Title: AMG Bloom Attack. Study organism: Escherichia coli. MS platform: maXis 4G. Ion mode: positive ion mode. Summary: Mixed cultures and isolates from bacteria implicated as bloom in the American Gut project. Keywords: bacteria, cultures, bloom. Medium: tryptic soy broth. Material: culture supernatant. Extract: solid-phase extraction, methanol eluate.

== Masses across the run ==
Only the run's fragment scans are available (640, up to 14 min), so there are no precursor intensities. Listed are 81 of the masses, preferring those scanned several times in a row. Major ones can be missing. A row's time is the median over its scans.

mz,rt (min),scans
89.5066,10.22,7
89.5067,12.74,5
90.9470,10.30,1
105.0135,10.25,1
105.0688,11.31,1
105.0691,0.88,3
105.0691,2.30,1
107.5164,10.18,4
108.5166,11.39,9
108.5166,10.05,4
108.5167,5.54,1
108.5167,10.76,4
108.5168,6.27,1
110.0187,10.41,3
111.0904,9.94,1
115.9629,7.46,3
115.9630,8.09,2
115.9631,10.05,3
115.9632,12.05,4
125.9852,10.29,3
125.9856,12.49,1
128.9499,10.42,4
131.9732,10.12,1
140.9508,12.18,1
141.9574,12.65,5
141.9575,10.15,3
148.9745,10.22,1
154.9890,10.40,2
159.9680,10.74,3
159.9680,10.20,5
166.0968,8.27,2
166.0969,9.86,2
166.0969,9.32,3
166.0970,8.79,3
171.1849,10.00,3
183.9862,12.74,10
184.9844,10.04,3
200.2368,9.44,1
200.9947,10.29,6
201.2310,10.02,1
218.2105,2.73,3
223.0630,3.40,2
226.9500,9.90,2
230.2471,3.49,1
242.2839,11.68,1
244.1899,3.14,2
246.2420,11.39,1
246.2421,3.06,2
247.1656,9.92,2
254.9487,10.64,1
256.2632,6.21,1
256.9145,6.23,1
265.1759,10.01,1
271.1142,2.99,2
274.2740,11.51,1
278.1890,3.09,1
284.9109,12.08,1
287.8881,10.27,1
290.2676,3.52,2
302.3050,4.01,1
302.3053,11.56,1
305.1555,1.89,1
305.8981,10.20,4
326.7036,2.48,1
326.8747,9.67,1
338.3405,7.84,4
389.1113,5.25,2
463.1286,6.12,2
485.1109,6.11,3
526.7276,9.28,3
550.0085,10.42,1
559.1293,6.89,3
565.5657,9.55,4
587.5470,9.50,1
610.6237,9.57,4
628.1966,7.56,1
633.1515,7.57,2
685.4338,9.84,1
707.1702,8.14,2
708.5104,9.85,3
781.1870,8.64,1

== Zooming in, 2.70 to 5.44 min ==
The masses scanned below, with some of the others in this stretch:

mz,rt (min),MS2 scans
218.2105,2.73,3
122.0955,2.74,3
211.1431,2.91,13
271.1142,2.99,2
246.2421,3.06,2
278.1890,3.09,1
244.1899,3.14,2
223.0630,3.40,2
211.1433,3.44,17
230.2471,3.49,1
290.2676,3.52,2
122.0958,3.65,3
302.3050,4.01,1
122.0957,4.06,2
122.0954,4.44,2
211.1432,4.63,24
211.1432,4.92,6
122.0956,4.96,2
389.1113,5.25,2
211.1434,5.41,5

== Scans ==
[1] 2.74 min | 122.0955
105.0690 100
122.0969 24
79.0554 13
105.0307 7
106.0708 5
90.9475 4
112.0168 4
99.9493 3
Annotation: The ion is C8H12N+. Confidence 1.00.
Annotated peaks:
- m/z 122.0969 C8H12N+ (precursor)
- m/z 105.0690 C8H9+
- m/z 79.0554 C6H7+

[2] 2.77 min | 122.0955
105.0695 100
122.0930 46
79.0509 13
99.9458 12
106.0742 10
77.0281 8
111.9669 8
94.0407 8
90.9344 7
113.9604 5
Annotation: The ion is C8H12N+. Confidence 0.98. Class: Benzene and substituted derivatives.
Annotated peaks:
- m/z 105.0695 C8H9+

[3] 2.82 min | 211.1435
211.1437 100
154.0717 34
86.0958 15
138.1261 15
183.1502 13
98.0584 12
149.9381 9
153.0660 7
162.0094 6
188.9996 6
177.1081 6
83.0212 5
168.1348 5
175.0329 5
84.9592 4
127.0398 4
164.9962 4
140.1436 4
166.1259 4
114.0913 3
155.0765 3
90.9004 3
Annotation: [M+H]+ of C11H18N2O2: Cyclo(proline-leucine), CC(C)CC1NC(=O)C2CCCN2C1=O, or an isomer much like it. Confidence 0.95. Class: Carboxylic acids and derivatives.
Chance of each structure for C11H18N2O2 [M+H]+:
- 0.44 Cyclo(proline-leucine), CC(C)CC1NC(=O)C2CCCN2C1=O
- 0.56 not listed
Annotated peaks:
- m/z 211.1437 C11H19N2O2+ (precursor)
- m/z 183.1502 C10H19N2O+
- m/z 153.0660 C7H9N2O2+
- m/z 140.1436 C9H18N+
- m/z 138.1261 C9H16N+
- m/z 114.0913 C6H12NO+
- m/z 98.0584 C5H8NO+
- m/z 86.0958 C5H12N+

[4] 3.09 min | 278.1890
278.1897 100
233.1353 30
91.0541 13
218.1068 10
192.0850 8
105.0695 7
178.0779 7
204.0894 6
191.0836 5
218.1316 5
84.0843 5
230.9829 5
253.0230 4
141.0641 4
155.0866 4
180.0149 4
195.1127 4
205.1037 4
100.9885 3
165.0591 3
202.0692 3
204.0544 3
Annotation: The ion is C20H24N+.

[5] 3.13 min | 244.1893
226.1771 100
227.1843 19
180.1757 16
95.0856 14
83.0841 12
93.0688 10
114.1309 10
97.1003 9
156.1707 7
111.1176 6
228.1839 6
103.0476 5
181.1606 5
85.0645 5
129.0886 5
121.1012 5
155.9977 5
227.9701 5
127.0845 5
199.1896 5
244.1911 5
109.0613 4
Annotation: C13H26NO3+; most likely C13H25NO3 as [M+H]+. No structure assigned.

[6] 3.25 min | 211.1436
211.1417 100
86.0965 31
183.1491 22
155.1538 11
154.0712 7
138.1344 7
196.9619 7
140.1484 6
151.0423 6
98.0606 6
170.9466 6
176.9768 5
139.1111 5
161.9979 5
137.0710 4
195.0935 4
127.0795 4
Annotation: The ion is C11H19N2O2+. Confidence 0.91. Class: Carboxylic acids and derivatives.
Chance of each structure for C11H18N2O2 [M+H]+:
- 0.17 Cyclo(proline-leucine), CC(C)CC1NC(=O)C2CCCN2C1=O
- 0.83 not listed
Annotated peaks:
- m/z 211.1417 C11H19N2O2+ (precursor)
- m/z 183.1491 C10H19N2O+
- m/z 155.1538 C9H19N2+
- m/z 139.1111 C9H15O+
- m/z 137.0710 C7H9N2O+
- m/z 98.0606 C5H8NO+
- m/z 86.0965 C5H12N+

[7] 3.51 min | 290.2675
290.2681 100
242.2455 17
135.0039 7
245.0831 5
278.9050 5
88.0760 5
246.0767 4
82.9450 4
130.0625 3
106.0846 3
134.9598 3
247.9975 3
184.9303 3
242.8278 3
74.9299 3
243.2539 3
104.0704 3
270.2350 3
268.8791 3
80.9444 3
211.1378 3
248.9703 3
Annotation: Tentative composition C16H36NO3+. A better scan would help confirm this.

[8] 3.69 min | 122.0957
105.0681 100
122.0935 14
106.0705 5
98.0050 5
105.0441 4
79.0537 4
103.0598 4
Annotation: The ion is C8H12N+. Confidence 1.00.
Annotated peaks:
- m/z 105.0681 C8H9+

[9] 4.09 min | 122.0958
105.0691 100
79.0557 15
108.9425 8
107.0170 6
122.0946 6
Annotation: The ion is C8H12N+. Confidence 0.99.
Annotated peaks:
- m/z 122.0946 C8H12N+ (precursor)
- m/z 105.0691 C8H9+
- m/z 79.0557 C6H7+

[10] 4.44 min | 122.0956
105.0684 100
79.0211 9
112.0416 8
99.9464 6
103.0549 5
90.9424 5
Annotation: The ion is C8H12N+. Confidence 0.92.
Annotated peaks:
- m/z 105.0684 C8H9+

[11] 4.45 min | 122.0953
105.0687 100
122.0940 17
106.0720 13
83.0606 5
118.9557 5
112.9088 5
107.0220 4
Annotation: The ion is C8H12N+. Confidence 1.00. Class: Benzene and substituted derivatives.
Annotated peaks:
- m/z 105.0687 C8H9+

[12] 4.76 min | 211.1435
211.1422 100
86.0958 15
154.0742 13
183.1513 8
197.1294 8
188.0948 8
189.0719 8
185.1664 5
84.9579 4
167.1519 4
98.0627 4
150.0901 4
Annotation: The ion is C11H19N2O2+. A better scan would help confirm this.

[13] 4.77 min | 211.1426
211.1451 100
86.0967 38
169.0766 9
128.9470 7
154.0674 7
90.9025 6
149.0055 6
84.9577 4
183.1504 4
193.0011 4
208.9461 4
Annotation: The ion is C11H19N2O2+. A better scan would help confirm this.

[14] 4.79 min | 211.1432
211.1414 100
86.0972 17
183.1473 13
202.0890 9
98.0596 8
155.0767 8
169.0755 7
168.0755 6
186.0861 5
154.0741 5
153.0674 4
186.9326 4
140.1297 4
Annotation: Tentative composition C11H19N2O2+. Confidence 0.71. Class: Carboxylic acids and derivatives.
Chance of each structure for C11H18N2O2 [M+H]+:
- 0.24 Cyclo(proline-leucine), CC(C)CC1NC(=O)C2CCCN2C1=O
- 0.04 CCCCC1NC(=O)C2CCCN2C1=O
- 0.72 not listed
Annotated peaks:
- m/z 211.1414 C11H19N2O2+ (precursor)
- m/z 183.1473 C10H19N2O+
- m/z 98.0596 C5H8NO+
- m/z 86.0972 C5H12N+

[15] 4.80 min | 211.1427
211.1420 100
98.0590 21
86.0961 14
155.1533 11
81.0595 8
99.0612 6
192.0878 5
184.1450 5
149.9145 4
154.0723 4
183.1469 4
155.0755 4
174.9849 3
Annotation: [M+H]+ of C11H18N2O2; a weak lead is Cyclo(proline-leucine), CC(C)CC1NC(=O)C2CCCN2C1=O or something close to it. Confidence 0.59. Class: Carboxylic acids and derivatives. A better scan would help confirm this.
Chance of each structure for C11H18N2O2 [M+H]+:
- 0.39 Cyclo(proline-leucine), CC(C)CC1NC(=O)C2CCCN2C1=O
- 0.05 CCCCC1NC(=O)C2CCCN2C1=O
- 0.56 not listed
Annotated peaks:
- m/z 211.1420 C11H19N2O2+ (precursor)
- m/z 183.1469 C10H19N2O+
- m/z 155.1533 C9H19N2+
- m/z 98.0590 C5H8NO+
- m/z 86.0961 C5H12N+

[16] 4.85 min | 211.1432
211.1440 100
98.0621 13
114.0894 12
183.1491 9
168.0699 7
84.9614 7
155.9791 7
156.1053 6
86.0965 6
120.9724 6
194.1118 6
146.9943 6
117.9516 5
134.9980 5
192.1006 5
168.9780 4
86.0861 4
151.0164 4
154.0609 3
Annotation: The ion is C11H19N2O2+. A better scan would help confirm this.

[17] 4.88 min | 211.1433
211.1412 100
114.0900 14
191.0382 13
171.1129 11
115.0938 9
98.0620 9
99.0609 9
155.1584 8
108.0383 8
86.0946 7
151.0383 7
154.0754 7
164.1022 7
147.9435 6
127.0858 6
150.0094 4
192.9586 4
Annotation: [M+H]+ of C11H18N2O2; a weak lead is Cyclo(proline-leucine), CC(C)CC1NC(=O)C2CCCN2C1=O or something close to it.

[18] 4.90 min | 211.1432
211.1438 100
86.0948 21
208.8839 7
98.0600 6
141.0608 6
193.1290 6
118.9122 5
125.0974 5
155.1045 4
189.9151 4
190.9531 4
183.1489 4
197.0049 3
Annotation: The ion is C11H19N2O2+. A better scan would help confirm this.

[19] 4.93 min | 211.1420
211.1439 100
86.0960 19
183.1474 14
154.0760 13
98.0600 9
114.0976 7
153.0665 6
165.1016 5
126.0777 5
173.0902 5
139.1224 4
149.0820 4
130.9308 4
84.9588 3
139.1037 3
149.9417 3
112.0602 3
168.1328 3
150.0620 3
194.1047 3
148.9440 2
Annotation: [M+H]+ of C11H18N2O2; a weak lead is Cyclo(proline-leucine), CC(C)CC1NC(=O)C2CCCN2C1=O or something close to it. A better scan would help confirm this. Confidence 0.50.
Annotated peaks:
- m/z 211.1439 C11H19N2O2+ (precursor)
- m/z 183.1474 C10H19N2O+
- m/z 165.1016 C9H13N2O+
- m/z 153.0665 C7H9N2O2+
- m/z 139.1224 C8H15N2+
- m/z 98.0600 C5H8NO+
- m/z 86.0960 C5H12N+

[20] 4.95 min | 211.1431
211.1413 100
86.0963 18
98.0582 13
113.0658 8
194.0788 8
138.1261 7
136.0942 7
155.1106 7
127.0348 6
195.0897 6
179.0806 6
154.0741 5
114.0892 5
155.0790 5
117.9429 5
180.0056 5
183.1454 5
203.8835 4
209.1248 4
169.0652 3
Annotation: [M+H]+ of C11H18N2O2; a weak lead is Cyclo(proline-leucine), CC(C)CC1NC(=O)C2CCCN2C1=O or something close to it.

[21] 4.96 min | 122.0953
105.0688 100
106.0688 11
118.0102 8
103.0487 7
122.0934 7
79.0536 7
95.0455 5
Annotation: The ion is C8H12N+. Confidence 1.00. Class: Benzene and substituted derivatives.
Annotated peaks:
- m/z 105.0688 C8H9+
- m/z 79.0536 C6H7+

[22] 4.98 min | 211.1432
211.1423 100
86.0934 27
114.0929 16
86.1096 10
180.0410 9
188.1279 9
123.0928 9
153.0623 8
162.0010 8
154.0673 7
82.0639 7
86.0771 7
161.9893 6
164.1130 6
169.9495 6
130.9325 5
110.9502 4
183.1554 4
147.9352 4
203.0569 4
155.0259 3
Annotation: The ion is C11H19N2O2+. A better scan would help confirm this.

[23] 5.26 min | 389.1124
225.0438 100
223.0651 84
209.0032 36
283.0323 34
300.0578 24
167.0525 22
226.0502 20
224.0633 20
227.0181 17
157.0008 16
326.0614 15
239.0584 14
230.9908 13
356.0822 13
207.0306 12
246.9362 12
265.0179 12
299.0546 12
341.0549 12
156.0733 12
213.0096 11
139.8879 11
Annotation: Likely siloxane background ion. Confidence 0.65.

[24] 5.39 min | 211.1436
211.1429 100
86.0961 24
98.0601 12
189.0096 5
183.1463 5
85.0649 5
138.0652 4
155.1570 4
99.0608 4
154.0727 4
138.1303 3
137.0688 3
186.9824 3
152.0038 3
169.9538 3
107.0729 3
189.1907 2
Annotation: C11H19N2O2+; most likely C11H18N2O2 as [M+H]+. No structure assigned. Confidence 0.81. Class: Carboxylic acids and derivatives.
Chance of each structure for C11H18N2O2 [M+H]+:
- 0.30 Cyclo(proline-leucine), CC(C)CC1NC(=O)C2CCCN2C1=O
- 0.09 CCCCC1NC(=O)C2CCCN2C1=O
- 0.61 not listed
Annotated peaks:
- m/z 211.1429 C11H19N2O2+ (precursor)
- m/z 98.0601 C5H8NO+
- m/z 86.0961 C5H12N+
- m/z 85.0649 C5H9O+

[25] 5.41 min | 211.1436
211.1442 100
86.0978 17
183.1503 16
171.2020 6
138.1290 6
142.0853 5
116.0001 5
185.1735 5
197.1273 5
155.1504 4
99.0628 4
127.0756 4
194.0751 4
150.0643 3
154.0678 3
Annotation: Tentative composition C11H19N2O2+. Confidence 0.71. Class: Carboxylic acids and derivatives.
Chance of each structure for C11H18N2O2 [M+H]+:
- 0.11 Cyclo(proline-leucine), CC(C)CC1NC(=O)C2CCCN2C1=O
- 0.89 not listed
Annotated peaks:
- m/z 211.1442 C11H19N2O2+ (precursor)
- m/z 197.1273 C10H17N2O2+
- m/z 183.1503 C10H19N2O+
- m/z 142.0853 C7H12NO2+
- m/z 138.1290 C9H16N+
- m/z 127.0756 C7H11O2+
- m/z 86.0978 C5H12N+

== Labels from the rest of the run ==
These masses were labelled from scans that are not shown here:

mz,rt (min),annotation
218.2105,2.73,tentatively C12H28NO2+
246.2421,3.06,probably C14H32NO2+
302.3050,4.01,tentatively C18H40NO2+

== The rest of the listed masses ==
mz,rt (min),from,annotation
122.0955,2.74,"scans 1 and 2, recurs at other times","C8H12N+ (perhaps background, or a peak's tail)"
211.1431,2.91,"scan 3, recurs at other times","Cyclo(proline-leucine) or an isomer, C11H18N2O2 [M+H]+ (perhaps background, or a peak's tail)"
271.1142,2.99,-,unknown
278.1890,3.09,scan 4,probably C20H24N+
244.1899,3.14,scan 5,probably C13H25NO3 [M+H]+
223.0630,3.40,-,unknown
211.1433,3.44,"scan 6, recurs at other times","C11H19N2O2+ (perhaps background, or a peak's tail)"
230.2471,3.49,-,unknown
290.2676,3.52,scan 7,tentatively C16H36NO3+
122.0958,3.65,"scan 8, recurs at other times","C8H12N+ (perhaps background, or a peak's tail)"
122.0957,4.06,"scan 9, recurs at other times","C8H12N+ (perhaps background, or a peak's tail)"
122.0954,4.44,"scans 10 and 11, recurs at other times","C8H12N+ (perhaps background, or a peak's tail)"
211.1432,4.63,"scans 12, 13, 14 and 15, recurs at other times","tentatively Cyclo(proline-leucine) or an isomer, C11H18N2O2 [M+H]+ (perhaps background, or a peak's tail)"
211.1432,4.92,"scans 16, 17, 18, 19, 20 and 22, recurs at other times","tentatively Cyclo(proline-leucine) or an isomer, C11H18N2O2 [M+H]+ (perhaps background, or a peak's tail)"
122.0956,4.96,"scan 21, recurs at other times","C8H12N+ (perhaps background, or a peak's tail)"
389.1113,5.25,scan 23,probably a siloxane background ion
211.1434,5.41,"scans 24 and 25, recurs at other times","probably C11H18N2O2 [M+H]+ (perhaps background, or a peak's tail)"